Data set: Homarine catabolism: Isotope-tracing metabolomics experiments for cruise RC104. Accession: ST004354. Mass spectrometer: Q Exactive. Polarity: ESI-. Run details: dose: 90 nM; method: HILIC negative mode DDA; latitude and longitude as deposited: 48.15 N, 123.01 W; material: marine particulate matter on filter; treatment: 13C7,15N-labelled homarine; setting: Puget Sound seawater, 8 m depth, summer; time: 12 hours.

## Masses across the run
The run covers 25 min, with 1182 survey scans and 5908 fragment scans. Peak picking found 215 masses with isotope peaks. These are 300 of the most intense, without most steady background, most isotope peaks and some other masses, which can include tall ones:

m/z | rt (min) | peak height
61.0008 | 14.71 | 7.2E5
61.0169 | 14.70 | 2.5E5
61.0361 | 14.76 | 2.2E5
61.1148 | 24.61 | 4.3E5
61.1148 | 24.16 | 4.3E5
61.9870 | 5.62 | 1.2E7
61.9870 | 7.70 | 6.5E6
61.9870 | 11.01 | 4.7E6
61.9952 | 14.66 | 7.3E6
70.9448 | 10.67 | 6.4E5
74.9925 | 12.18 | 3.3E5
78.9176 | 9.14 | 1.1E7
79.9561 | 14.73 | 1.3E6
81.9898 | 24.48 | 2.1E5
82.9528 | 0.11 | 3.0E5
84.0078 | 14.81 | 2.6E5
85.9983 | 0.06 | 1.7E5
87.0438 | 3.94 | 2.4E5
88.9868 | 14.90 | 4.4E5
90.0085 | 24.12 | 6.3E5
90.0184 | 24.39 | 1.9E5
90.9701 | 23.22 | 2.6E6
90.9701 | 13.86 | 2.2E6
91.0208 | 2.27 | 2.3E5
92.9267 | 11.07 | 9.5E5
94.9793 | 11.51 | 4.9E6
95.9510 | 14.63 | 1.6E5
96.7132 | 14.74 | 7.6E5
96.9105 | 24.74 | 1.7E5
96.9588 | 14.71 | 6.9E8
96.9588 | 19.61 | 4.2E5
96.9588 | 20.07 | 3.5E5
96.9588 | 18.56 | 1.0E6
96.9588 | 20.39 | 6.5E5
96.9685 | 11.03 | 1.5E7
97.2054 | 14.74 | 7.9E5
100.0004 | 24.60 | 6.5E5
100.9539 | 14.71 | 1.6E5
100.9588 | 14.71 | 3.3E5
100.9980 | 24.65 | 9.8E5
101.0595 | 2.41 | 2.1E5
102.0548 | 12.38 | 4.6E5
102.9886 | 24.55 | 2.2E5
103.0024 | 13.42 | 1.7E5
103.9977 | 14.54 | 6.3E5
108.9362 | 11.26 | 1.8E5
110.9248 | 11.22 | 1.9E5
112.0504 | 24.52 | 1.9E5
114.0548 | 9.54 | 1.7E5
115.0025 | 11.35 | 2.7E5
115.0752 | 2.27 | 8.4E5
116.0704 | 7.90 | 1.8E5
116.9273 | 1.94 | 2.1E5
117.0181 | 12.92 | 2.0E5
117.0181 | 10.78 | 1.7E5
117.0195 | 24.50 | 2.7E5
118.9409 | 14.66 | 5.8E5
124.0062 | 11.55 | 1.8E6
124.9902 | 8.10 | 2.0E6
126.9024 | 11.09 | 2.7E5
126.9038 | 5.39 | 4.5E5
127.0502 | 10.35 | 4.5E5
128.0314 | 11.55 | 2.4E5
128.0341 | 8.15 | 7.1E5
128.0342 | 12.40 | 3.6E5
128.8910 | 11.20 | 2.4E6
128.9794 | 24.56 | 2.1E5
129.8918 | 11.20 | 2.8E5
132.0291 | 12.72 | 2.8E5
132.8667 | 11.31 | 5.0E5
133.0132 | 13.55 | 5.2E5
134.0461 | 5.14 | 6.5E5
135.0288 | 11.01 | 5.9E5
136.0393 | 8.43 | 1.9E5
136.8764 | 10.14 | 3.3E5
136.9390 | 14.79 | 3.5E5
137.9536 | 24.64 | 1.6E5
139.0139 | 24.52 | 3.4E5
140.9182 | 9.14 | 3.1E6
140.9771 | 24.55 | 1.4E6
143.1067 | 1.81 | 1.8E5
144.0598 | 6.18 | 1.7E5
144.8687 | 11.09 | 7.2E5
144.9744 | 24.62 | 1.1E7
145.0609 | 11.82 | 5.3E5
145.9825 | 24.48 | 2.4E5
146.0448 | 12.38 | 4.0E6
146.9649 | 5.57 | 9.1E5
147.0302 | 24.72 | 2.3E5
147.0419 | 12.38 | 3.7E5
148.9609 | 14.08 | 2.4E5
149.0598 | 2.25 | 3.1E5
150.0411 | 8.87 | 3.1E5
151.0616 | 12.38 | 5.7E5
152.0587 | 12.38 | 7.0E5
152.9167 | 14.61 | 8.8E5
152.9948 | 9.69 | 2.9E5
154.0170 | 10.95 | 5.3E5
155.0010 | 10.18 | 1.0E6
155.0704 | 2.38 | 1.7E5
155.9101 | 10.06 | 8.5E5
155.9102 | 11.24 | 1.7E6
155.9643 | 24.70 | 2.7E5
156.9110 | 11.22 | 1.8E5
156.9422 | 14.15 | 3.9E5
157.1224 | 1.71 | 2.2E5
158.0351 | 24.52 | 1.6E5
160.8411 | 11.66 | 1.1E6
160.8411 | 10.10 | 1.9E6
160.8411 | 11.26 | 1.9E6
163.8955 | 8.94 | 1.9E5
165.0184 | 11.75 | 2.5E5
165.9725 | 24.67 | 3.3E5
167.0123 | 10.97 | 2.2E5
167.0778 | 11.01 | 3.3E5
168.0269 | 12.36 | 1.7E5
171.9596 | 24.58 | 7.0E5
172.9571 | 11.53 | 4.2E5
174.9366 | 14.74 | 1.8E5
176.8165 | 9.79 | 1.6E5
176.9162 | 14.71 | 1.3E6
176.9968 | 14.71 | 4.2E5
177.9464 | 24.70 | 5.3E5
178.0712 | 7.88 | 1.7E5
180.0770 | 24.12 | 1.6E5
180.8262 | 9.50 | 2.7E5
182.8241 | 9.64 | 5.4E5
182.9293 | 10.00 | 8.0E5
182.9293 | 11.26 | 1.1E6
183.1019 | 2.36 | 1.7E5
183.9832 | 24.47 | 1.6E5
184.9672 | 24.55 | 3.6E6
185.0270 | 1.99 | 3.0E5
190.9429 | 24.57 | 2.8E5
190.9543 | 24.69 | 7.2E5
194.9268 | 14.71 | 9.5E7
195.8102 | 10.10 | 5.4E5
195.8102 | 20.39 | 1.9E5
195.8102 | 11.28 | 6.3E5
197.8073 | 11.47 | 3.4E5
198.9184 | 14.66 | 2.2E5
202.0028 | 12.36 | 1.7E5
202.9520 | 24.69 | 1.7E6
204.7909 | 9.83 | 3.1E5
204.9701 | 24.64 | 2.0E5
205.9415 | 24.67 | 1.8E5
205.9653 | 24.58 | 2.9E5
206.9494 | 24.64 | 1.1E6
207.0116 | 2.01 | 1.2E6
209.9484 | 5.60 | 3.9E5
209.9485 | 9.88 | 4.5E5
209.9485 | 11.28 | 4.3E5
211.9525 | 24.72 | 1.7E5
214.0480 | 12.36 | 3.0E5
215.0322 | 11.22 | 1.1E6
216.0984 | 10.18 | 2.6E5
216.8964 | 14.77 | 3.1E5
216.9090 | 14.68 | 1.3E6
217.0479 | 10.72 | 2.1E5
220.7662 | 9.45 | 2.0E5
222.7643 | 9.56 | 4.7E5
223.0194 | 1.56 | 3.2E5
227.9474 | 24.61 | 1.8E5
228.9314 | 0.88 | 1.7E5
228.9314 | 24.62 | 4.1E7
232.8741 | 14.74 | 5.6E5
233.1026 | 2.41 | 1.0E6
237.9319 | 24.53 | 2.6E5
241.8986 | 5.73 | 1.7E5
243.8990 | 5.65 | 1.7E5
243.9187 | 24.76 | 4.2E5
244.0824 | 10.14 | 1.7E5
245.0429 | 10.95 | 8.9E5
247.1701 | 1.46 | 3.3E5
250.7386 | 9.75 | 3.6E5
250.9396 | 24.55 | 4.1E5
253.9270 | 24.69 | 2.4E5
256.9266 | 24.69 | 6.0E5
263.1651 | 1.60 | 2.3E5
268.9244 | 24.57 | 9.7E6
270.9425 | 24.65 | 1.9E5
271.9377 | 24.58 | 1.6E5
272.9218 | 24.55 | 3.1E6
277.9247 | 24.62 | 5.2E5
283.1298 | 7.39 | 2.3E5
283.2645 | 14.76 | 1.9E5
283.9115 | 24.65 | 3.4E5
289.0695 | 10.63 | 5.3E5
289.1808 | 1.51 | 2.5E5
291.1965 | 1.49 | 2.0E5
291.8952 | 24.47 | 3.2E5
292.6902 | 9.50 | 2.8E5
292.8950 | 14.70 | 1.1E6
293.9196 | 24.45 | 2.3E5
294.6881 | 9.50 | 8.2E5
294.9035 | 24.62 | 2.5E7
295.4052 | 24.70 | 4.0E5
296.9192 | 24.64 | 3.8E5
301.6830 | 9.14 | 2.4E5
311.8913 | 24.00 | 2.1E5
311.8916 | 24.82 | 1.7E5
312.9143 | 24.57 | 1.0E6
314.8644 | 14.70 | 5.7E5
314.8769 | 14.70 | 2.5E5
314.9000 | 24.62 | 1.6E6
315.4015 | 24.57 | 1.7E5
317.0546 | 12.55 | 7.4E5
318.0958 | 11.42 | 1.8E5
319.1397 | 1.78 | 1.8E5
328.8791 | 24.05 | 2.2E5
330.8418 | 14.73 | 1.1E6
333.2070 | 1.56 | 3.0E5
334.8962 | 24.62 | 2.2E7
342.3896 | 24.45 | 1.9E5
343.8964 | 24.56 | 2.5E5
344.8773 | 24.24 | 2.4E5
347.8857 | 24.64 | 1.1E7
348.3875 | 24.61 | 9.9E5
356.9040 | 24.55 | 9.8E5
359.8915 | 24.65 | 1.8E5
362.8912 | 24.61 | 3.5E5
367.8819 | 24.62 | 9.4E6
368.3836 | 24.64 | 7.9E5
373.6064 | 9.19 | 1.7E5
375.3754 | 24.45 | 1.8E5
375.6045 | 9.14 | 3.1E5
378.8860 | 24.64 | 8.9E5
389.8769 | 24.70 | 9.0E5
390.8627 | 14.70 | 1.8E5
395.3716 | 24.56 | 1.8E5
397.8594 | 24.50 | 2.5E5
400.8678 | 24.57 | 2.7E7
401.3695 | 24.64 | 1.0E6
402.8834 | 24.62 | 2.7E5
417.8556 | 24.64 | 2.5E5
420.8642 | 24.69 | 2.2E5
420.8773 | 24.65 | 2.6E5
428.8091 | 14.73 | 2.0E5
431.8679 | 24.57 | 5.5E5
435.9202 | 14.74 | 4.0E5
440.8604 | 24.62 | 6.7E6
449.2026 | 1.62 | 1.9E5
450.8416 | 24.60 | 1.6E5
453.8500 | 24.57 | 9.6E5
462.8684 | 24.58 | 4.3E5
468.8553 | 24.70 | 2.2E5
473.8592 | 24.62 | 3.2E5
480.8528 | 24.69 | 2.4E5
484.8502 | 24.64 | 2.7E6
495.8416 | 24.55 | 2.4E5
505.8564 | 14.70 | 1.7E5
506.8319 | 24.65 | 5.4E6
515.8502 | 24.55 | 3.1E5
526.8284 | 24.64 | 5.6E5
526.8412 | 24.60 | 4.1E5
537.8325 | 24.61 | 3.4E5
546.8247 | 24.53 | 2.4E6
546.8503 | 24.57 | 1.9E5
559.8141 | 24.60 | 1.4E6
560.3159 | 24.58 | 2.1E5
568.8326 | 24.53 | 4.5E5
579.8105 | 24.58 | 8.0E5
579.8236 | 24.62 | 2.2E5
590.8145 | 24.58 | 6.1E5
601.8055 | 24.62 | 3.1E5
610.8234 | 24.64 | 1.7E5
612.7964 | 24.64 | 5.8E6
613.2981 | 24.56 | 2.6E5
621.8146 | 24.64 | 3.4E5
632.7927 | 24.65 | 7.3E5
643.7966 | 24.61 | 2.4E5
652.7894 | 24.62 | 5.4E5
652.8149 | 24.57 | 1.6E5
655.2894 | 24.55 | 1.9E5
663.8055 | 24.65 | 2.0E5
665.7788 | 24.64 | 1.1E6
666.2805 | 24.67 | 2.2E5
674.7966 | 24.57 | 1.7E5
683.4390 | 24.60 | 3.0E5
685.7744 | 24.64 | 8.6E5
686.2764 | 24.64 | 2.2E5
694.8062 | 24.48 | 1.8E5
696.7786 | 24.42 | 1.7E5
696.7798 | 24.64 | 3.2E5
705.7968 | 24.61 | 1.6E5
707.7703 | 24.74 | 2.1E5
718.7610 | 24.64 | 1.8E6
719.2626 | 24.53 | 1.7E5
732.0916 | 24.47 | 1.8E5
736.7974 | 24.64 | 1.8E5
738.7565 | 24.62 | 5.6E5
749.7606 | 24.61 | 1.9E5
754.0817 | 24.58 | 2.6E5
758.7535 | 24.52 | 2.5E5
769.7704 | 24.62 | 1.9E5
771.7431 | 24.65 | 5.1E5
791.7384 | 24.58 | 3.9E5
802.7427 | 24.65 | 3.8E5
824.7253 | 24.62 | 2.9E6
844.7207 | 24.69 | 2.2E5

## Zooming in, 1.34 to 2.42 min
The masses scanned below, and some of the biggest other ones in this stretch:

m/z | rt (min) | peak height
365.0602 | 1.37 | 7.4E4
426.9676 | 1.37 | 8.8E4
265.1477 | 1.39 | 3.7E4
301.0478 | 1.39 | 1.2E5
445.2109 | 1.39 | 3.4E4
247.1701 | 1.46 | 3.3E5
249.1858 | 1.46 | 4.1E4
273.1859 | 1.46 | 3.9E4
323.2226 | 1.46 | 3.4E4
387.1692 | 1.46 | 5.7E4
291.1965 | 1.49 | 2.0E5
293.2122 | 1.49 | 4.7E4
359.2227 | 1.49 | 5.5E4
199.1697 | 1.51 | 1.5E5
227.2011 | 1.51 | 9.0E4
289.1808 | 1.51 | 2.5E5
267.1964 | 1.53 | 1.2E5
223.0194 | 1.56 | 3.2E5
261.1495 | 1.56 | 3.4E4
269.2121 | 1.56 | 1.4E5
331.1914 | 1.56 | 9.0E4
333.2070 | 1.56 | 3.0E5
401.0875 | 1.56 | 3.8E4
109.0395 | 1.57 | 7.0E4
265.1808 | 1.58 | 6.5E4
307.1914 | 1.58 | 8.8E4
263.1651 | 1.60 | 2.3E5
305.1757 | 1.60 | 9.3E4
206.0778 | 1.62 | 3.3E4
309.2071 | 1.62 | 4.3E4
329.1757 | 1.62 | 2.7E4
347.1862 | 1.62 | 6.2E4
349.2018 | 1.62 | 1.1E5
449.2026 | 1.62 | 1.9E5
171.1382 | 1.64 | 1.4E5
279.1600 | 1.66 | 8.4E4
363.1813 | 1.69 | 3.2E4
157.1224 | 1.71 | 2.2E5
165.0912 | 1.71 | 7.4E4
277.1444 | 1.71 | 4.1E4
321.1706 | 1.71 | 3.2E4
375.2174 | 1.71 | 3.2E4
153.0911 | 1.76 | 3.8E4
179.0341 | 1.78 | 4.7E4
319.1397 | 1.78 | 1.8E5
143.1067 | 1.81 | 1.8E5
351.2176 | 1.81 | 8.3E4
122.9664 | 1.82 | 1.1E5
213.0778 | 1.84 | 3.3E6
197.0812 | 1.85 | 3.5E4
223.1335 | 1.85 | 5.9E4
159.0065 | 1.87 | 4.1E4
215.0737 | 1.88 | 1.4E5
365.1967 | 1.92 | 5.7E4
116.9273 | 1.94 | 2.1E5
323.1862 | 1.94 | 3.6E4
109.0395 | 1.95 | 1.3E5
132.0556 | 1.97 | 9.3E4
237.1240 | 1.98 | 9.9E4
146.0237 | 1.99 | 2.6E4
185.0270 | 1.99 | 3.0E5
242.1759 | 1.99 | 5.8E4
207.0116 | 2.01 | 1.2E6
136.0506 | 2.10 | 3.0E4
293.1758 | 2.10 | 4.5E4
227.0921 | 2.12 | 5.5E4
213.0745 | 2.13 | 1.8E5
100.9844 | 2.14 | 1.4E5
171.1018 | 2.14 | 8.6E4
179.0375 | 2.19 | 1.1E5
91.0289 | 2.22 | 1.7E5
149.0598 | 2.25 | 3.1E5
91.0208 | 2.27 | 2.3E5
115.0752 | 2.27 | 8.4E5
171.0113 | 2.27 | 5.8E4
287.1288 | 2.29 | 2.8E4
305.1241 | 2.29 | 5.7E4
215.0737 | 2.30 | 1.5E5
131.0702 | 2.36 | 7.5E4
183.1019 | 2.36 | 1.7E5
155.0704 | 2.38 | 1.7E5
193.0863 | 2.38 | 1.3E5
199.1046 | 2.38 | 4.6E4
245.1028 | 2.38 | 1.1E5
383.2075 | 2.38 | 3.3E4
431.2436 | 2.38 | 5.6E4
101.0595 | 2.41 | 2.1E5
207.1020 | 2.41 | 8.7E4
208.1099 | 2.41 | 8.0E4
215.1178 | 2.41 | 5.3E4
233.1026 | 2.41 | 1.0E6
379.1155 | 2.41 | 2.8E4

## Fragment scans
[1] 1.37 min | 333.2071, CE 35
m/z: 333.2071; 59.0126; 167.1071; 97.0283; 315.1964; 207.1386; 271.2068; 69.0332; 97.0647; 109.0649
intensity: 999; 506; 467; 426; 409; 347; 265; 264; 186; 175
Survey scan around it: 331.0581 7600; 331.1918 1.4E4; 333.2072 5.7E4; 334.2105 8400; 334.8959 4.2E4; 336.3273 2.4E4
Small ions: 109.0649 C7H9O-, 59.0126 C2H3O2-.

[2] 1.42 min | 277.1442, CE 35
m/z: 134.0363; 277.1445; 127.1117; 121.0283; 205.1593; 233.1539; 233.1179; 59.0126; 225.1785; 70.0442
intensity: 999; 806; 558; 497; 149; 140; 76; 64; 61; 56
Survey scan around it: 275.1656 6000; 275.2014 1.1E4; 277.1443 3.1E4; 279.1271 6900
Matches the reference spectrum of Dibutyl phthalate. Formula C16H22O4, ion [M-H]-, structure CCCCOC(=O)c1ccccc1C(=O)OCCCC. Alternative with the same formula: MEHP (CCCCC(CC)COC(=O)c1ccccc1C(=O)O). Compound class: Benzenoids > Benzene and substituted derivatives.
Peak assignments: 277.1445 C16H21O4- (precursor); 134.0363 C8H6O2-•; 127.1117 C8H15O-; 121.0283 C7H5O2-

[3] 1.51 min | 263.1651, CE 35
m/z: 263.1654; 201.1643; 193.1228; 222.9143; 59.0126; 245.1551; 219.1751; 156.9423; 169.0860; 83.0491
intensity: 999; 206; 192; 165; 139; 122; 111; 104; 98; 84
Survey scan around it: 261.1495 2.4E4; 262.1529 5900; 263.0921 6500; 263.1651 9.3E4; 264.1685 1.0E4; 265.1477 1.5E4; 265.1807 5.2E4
Small ions: 169.0860 C9H13O3-, 59.0126 C2H3O2-.

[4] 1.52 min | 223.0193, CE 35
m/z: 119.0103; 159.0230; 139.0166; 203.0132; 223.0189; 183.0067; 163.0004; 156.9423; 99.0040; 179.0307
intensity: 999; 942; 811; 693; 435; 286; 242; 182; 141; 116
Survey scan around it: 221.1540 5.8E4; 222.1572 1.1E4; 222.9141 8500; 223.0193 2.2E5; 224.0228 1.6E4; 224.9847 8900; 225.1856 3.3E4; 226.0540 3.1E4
Tentative composition C6H5F6O2-.
Peak assignments: 223.0189 C6H5F6O2- (precursor); 159.0230 C5H4F5- (CHFO2 lost); 139.0166 C5H3F4- (CH2F2O2 lost); 119.0103 C5H2F3-; 99.0040 C5HF2-

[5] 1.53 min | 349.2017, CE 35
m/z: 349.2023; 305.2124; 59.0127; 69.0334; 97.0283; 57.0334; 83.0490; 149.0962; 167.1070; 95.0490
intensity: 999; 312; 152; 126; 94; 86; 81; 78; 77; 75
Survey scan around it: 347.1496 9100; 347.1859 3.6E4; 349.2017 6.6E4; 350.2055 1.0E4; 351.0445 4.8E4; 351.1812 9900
Small ions: 149.0962 C10H13O-, 59.0127 C2H3O2-, 57.0334 C3H5O-.

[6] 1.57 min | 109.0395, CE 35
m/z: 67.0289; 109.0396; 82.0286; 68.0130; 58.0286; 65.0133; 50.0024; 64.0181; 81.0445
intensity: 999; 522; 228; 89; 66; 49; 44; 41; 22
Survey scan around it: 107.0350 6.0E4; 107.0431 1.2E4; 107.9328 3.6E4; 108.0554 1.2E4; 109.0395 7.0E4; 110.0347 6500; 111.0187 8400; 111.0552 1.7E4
Precursor loses HCN to 82.0286, C2H2O to 67.0289. Small ions: 82.0286 C4H4NO-, 68.0130 C3H2NO-, 67.0289 C3H3N2-.

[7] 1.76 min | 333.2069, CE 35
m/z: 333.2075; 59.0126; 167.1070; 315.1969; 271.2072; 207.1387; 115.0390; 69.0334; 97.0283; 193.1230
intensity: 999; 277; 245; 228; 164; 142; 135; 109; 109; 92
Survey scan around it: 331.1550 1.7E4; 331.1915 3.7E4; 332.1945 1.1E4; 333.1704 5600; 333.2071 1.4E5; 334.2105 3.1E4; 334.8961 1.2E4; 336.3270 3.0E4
Small ions: 167.1070 C10H15O2-, 115.0390 C5H7O3-, 59.0126 C2H3O2-.

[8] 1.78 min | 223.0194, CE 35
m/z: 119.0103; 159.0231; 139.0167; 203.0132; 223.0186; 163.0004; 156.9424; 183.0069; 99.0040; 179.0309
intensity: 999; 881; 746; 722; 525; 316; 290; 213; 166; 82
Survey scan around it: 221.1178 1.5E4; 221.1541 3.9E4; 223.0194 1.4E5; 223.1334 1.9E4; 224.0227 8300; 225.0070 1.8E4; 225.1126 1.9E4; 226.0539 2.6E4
Tentative composition C6H5F6O2-.
Peak assignments: 223.0186 C6H5F6O2- (precursor); 159.0231 C5H4F5- (CHFO2 lost); 139.0167 C5H3F4- (CH2F2O2 lost); 119.0103 C5H2F3-; 99.0040 C5HF2-

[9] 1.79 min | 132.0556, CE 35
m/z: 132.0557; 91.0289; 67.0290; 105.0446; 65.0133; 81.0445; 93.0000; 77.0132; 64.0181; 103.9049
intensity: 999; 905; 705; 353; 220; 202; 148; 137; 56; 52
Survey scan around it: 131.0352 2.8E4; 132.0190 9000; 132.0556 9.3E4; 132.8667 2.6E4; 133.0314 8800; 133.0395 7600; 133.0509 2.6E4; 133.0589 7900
Precursor loses HCN to 105.0446. Small ions: 105.0446 C6H5N2-, 91.0289 C5H3N2-, 64.0181 C4H2N-.

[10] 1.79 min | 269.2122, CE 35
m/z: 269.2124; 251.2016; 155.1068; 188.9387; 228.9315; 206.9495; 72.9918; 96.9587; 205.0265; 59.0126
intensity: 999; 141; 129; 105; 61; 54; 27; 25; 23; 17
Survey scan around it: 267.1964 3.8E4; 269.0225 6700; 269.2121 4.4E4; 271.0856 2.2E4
Small ions: 155.1068 C9H15O2-, 72.9918 C2HO3-, 59.0126 C2H3O2-.

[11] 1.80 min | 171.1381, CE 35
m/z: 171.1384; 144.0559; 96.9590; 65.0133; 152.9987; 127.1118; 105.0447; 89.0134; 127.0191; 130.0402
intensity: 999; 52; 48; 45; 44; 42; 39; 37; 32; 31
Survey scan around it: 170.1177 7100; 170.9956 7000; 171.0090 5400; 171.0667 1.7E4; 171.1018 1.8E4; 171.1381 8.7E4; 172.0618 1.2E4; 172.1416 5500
Tentative composition C10H19O2-. The call may need more than this one scan.

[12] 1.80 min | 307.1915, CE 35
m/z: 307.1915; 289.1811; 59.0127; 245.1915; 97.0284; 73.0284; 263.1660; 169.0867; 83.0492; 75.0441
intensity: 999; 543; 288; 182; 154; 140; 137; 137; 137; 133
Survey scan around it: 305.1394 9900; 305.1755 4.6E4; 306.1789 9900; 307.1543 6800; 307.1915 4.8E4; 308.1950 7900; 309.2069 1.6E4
Small ions: 75.0441 C3H7O2-, 73.0284 C3H5O2-, 59.0127 C2H3O2-.

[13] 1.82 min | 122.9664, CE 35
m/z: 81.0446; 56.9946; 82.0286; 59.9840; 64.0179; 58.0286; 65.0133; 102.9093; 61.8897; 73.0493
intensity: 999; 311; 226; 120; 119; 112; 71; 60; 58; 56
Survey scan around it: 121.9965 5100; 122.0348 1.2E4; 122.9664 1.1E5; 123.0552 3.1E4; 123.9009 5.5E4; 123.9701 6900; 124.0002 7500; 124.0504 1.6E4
Unassigned.

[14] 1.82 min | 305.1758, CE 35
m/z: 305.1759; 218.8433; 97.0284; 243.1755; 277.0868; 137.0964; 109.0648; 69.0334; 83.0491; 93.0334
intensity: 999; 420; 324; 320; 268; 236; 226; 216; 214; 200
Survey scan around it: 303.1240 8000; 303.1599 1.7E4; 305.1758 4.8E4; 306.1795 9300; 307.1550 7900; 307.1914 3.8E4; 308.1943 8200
Small ions: 137.0964 C9H13O-, 109.0648 C7H9O-.

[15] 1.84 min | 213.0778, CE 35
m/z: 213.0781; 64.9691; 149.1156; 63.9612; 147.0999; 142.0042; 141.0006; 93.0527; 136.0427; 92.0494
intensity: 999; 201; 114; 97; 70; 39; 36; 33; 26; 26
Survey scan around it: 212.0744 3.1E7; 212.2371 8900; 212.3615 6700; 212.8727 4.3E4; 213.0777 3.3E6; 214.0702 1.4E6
Small ions: 92.0494 C6H6N-.

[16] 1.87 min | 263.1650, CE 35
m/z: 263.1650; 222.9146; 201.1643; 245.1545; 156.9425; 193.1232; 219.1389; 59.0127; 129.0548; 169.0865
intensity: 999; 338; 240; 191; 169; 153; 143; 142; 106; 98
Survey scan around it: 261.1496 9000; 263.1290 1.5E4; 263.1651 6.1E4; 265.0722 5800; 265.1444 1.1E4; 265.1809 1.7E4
Small ions: 129.0548 C6H9O3-, 59.0127 C2H3O2-.

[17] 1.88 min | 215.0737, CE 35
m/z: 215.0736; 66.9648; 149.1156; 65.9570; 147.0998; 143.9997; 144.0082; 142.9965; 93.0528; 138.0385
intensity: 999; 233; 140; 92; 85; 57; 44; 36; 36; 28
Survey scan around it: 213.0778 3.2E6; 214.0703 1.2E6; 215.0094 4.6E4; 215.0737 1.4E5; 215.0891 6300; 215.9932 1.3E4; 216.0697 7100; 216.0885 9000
Unknown.

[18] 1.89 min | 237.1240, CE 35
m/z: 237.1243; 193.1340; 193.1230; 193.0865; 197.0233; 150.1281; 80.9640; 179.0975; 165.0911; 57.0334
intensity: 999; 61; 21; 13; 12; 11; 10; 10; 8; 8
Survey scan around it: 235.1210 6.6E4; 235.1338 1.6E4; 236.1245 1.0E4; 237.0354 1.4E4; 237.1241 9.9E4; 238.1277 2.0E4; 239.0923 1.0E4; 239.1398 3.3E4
Small ions: 165.0911 C10H13O2-, 150.1281 C10H16N-, 57.0334 C3H5O-.

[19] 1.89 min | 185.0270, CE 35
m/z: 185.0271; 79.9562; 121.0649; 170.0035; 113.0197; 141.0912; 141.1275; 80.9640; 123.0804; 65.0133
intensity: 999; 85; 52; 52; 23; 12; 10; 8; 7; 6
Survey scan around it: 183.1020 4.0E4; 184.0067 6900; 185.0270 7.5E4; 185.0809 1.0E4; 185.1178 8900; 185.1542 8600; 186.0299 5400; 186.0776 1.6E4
Ion C8H9O3S-, likely [M-H]- of C8H10O3S; structure open. Class: Benzene and substituted derivatives.
Peak assignments: 185.0271 C8H9O3S- (precursor); 170.0035 C7H6O3S-•; 121.0649 C8H9O- (O2S lost); 80.9640 HO3S-
Possible structures for C8H10O3S [M-H]- (probability): 2-ethylbenzenesulfonic acid, CCc1ccccc1S(=O)(=O)O 0.38; 4-ethylphenylsulfonic acid, CCc1ccc(S(=O)(=O)O)cc1 0.13; none of these 0.49

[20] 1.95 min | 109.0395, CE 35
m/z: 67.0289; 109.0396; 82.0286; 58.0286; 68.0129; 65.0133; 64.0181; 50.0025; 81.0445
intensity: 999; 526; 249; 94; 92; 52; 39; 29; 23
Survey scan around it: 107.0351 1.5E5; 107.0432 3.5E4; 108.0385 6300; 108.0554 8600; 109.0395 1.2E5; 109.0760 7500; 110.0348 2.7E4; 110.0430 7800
Precursor loses HCN to 82.0286, C2H2O to 67.0289. Small ions: 82.0286 C4H4NO-, 68.0129 C3H2NO-, 67.0289 C3H3N2-.

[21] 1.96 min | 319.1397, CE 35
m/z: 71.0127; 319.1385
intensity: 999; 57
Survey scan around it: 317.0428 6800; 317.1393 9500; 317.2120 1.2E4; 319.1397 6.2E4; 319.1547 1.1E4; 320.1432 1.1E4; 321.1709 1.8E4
Tentative composition C14H23O8-.
Peak assignments: 319.1385 C14H23O8- (precursor); 71.0127 C3H3O2-
Possible structures for C14H24O8 [M-H]- (probability): C=CC(=O)OCCOCCOCCOCCOCCC(=O)O 0.14; none of these 0.86

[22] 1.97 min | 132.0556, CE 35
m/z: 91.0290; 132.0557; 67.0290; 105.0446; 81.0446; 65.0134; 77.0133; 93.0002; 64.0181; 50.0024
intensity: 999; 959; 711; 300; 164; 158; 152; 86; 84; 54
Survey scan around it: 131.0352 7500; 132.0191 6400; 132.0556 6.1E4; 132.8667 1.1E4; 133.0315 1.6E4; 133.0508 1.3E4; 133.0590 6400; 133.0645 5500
Precursor loses HCN to 105.0446. Small ions: 105.0446 C6H5N2-, 91.0290 C5H3N2-, 64.0181 C4H2N-.

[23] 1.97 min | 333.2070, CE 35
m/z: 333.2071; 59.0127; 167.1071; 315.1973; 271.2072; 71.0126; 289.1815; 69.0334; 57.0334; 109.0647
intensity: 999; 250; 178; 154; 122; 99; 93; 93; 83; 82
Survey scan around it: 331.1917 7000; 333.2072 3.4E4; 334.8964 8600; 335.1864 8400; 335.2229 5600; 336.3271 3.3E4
Small ions: 109.0647 C7H9O-, 71.0126 C3H3O2-, 59.0127 C2H3O2-, 57.0334 C3H5O-.

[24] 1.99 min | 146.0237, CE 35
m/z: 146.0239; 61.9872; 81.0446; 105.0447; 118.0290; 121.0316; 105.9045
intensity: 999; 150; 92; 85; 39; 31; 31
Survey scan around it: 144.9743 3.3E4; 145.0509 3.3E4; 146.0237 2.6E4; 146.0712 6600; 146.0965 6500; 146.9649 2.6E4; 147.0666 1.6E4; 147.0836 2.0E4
Small ions: 81.0446 C4H5N2-.

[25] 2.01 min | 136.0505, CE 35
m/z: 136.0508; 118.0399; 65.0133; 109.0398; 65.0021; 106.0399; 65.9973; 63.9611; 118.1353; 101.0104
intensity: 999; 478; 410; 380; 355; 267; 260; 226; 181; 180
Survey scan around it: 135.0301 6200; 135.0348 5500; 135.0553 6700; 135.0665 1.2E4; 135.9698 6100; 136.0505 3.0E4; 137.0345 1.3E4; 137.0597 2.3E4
Ion C6H6N3O-, likely [M-H]- of C6H7N3O; structure open.
Peak assignments: 136.0508 C6H6N3O- (precursor); 118.0399 C6H4N3- (H2O lost); 109.0398 C5H5N2O- (HCN lost); 106.0399 C5H4N3- (CH2O lost); 65.9973 C3NO- (C3H6N2 lost); 65.0133 C3HN2- (C3H5NO lost); 65.0021 C4HO- (C2H5N3 lost)

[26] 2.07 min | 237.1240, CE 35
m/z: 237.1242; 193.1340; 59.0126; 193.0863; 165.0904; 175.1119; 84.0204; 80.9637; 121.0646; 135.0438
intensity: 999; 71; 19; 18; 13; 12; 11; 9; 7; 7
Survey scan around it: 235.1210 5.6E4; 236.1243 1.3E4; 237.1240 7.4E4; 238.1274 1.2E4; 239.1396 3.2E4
Small ions: 59.0126 C2H3O2-.

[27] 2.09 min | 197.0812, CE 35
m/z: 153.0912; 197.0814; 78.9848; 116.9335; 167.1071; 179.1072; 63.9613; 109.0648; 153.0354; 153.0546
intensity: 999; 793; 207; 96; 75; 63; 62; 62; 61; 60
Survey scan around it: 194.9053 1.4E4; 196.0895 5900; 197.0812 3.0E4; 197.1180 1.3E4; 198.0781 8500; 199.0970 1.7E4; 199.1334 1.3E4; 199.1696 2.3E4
Tentative composition C10H13O4-. This scan alone may not settle the call.
Peak assignments: 197.0814 C10H13O4- (precursor); 153.0912 C9H13O2- (CO2 lost); 153.0546 C8H9O3- (C2H4O lost); 109.0648 C7H9O- (C3H4O3 lost)

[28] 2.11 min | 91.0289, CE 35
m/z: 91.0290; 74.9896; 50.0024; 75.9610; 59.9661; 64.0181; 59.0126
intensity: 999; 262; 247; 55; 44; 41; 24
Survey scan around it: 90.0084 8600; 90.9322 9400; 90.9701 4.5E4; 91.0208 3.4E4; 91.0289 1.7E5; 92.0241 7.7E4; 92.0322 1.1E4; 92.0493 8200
Precursor loses HCN to 64.0181. Small ions: 64.0181 C4H2N-.

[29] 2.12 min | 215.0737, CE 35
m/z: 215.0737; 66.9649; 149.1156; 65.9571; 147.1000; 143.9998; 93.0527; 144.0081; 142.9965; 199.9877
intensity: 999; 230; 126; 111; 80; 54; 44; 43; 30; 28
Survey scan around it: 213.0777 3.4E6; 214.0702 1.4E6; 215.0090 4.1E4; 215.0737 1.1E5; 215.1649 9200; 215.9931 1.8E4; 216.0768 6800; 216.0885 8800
No confident match or formula.

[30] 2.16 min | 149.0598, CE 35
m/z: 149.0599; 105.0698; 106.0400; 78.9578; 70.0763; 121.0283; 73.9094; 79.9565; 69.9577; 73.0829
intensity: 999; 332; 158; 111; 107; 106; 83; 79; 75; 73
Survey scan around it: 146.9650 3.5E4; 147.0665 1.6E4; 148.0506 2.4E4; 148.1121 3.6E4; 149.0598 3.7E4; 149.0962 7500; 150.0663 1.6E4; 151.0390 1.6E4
Precursor loses C2H4 to 121.0283, CO2 to 105.0698. Small ions: 106.0400 C5H4N3-, 105.0698 C8H9-.

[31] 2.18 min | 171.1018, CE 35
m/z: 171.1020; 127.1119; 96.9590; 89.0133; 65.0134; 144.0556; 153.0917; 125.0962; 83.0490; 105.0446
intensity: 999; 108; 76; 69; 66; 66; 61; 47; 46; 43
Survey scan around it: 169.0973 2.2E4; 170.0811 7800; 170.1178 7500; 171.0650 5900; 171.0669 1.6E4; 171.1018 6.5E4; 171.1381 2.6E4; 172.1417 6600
Ion formula C9H15O3-; adduct and structure open. This scan alone may not settle the call.

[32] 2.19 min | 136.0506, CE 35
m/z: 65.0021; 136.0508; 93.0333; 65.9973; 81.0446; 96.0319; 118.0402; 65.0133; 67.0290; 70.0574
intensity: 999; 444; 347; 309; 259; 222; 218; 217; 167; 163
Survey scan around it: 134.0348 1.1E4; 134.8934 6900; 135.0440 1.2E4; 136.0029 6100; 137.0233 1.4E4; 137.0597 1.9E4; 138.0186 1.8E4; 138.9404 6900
Precursor loses H2O to 118.0402. Small ions: 81.0446 C4H5N2-, 67.0290 C3H3N2-.

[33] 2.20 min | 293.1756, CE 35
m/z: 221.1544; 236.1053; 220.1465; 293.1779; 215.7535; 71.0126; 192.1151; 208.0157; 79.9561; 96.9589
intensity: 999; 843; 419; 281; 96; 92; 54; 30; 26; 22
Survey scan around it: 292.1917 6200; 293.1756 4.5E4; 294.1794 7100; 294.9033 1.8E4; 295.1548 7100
Ion formula C17H25O4-; adduct and structure open. This scan alone may not settle the call.

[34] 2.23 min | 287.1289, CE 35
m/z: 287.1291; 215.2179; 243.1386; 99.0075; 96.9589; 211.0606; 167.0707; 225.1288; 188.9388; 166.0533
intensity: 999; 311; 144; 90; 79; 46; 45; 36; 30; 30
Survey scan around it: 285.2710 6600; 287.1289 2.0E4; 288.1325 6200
Small ions: 99.0075 C4H3O3-.

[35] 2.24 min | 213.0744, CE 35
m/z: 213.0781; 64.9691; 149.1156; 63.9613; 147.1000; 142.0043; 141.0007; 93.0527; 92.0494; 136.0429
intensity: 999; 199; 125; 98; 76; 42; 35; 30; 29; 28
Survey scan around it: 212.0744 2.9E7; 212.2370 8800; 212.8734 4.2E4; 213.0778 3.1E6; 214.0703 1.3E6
Small ions: 92.0494 C6H6N-. The spectrum may be mixed.

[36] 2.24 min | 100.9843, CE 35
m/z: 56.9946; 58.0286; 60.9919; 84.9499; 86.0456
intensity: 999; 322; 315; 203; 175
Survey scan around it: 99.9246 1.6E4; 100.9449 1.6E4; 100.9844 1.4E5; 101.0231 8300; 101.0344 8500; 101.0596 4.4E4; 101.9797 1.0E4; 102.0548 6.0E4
Precursor loses CO2 to 56.9946.

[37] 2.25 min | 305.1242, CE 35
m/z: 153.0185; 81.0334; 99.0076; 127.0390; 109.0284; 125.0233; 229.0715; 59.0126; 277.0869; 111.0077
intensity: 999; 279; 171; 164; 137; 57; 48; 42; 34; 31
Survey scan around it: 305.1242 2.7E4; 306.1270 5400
Tentative composition C13H21O8-.
Peak assignments: 153.0185 C7H5O4-; 127.0390 C6H7O3-; 125.0233 C6H5O3-; 109.0284 C6H5O2-; 99.0076 C4H3O3-; 81.0334 C5H5O-; 59.0126 C2H3O2-

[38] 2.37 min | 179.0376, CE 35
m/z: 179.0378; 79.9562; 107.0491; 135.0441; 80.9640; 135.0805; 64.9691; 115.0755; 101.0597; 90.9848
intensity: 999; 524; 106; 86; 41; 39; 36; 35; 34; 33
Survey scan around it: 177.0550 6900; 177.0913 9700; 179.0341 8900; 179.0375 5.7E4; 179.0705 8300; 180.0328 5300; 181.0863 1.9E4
Formula candidates: C6H11O4S-, score 0.45. Small ions: 115.0755 C6H11O2-.

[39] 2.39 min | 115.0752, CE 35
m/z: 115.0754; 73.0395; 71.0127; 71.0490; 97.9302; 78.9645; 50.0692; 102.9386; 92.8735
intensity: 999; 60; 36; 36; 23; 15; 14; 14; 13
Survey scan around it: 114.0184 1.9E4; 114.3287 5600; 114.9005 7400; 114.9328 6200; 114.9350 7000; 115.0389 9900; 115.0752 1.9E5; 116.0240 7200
Small ions: 73.0395 C2H5N2O-, 71.0127 C3H3O2-.

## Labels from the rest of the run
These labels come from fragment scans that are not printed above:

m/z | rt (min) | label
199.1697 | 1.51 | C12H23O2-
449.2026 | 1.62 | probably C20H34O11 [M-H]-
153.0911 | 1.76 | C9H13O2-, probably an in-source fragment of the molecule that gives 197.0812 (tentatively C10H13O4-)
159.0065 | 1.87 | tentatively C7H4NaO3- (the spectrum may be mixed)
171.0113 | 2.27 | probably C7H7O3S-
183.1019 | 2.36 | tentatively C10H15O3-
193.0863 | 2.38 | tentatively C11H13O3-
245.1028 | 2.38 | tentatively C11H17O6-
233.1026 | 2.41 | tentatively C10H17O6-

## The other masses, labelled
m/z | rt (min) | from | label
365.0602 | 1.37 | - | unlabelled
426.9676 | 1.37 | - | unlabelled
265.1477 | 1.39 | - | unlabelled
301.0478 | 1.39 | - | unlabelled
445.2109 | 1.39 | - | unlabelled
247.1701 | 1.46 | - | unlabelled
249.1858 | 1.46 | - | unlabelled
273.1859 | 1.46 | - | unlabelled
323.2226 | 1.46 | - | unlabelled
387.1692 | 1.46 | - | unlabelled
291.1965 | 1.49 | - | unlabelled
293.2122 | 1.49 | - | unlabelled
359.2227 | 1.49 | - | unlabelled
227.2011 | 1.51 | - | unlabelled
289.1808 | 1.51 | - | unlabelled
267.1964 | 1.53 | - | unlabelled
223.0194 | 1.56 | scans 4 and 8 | tentatively C6H5F6O2-
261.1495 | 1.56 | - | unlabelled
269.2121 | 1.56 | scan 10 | unlabelled
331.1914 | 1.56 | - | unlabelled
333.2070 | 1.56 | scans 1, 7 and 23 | unlabelled
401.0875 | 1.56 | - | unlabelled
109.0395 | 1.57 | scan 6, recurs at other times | unlabelled (perhaps background, or a peak's tail)
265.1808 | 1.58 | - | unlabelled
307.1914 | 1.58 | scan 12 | unlabelled
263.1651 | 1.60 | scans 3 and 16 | unlabelled
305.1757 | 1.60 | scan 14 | unlabelled
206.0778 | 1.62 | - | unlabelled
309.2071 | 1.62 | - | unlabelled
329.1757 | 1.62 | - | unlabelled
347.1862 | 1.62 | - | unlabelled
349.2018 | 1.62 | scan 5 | unlabelled
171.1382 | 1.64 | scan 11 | tentatively C10H19O2-
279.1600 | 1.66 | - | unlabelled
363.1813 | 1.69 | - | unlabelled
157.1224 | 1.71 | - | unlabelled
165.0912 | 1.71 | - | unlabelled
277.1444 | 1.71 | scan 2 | putatively Dibutyl phthalate or an isomer, C16H22O4 [M-H]-, usually a lab contaminant
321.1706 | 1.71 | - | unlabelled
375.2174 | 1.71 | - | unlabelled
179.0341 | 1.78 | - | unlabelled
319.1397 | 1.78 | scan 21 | tentatively C14H23O8-
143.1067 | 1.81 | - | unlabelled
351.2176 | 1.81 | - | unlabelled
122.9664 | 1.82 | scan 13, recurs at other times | unlabelled (perhaps background, or a peak's tail)
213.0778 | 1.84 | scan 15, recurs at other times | unlabelled (perhaps background, or a peak's tail)
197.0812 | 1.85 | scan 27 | tentatively C10H13O4-
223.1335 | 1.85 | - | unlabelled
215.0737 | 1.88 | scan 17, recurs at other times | unlabelled (perhaps background, or a peak's tail)
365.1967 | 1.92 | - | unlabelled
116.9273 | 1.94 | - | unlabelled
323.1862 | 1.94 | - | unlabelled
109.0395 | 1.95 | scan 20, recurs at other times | unlabelled (perhaps background, or a peak's tail)
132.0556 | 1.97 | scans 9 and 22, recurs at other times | unlabelled (perhaps background, or a peak's tail)
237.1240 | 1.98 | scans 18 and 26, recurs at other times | unlabelled (perhaps background, or a peak's tail)
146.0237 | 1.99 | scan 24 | unlabelled
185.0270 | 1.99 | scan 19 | probably C8H10O3S [M-H]-
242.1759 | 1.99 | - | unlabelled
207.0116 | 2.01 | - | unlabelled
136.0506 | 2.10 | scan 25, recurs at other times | probably C6H7N3O [M-H]- (perhaps background, or a peak's tail)
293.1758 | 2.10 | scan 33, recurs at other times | probably C17H25O4- (perhaps background, or a peak's tail)
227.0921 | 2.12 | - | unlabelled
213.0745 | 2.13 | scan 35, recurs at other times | unlabelled (perhaps background, or a peak's tail)
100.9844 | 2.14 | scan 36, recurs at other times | unlabelled (perhaps background, or a peak's tail)
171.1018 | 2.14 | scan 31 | probably C9H15O3-
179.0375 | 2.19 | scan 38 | unlabelled
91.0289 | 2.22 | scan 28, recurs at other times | unlabelled (perhaps background, or a peak's tail)
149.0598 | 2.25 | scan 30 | unlabelled
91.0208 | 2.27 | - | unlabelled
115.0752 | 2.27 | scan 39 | unlabelled
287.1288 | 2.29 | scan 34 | unlabelled
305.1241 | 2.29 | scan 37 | tentatively C13H21O8-
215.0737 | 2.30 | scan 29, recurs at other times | unlabelled (perhaps background, or a peak's tail)
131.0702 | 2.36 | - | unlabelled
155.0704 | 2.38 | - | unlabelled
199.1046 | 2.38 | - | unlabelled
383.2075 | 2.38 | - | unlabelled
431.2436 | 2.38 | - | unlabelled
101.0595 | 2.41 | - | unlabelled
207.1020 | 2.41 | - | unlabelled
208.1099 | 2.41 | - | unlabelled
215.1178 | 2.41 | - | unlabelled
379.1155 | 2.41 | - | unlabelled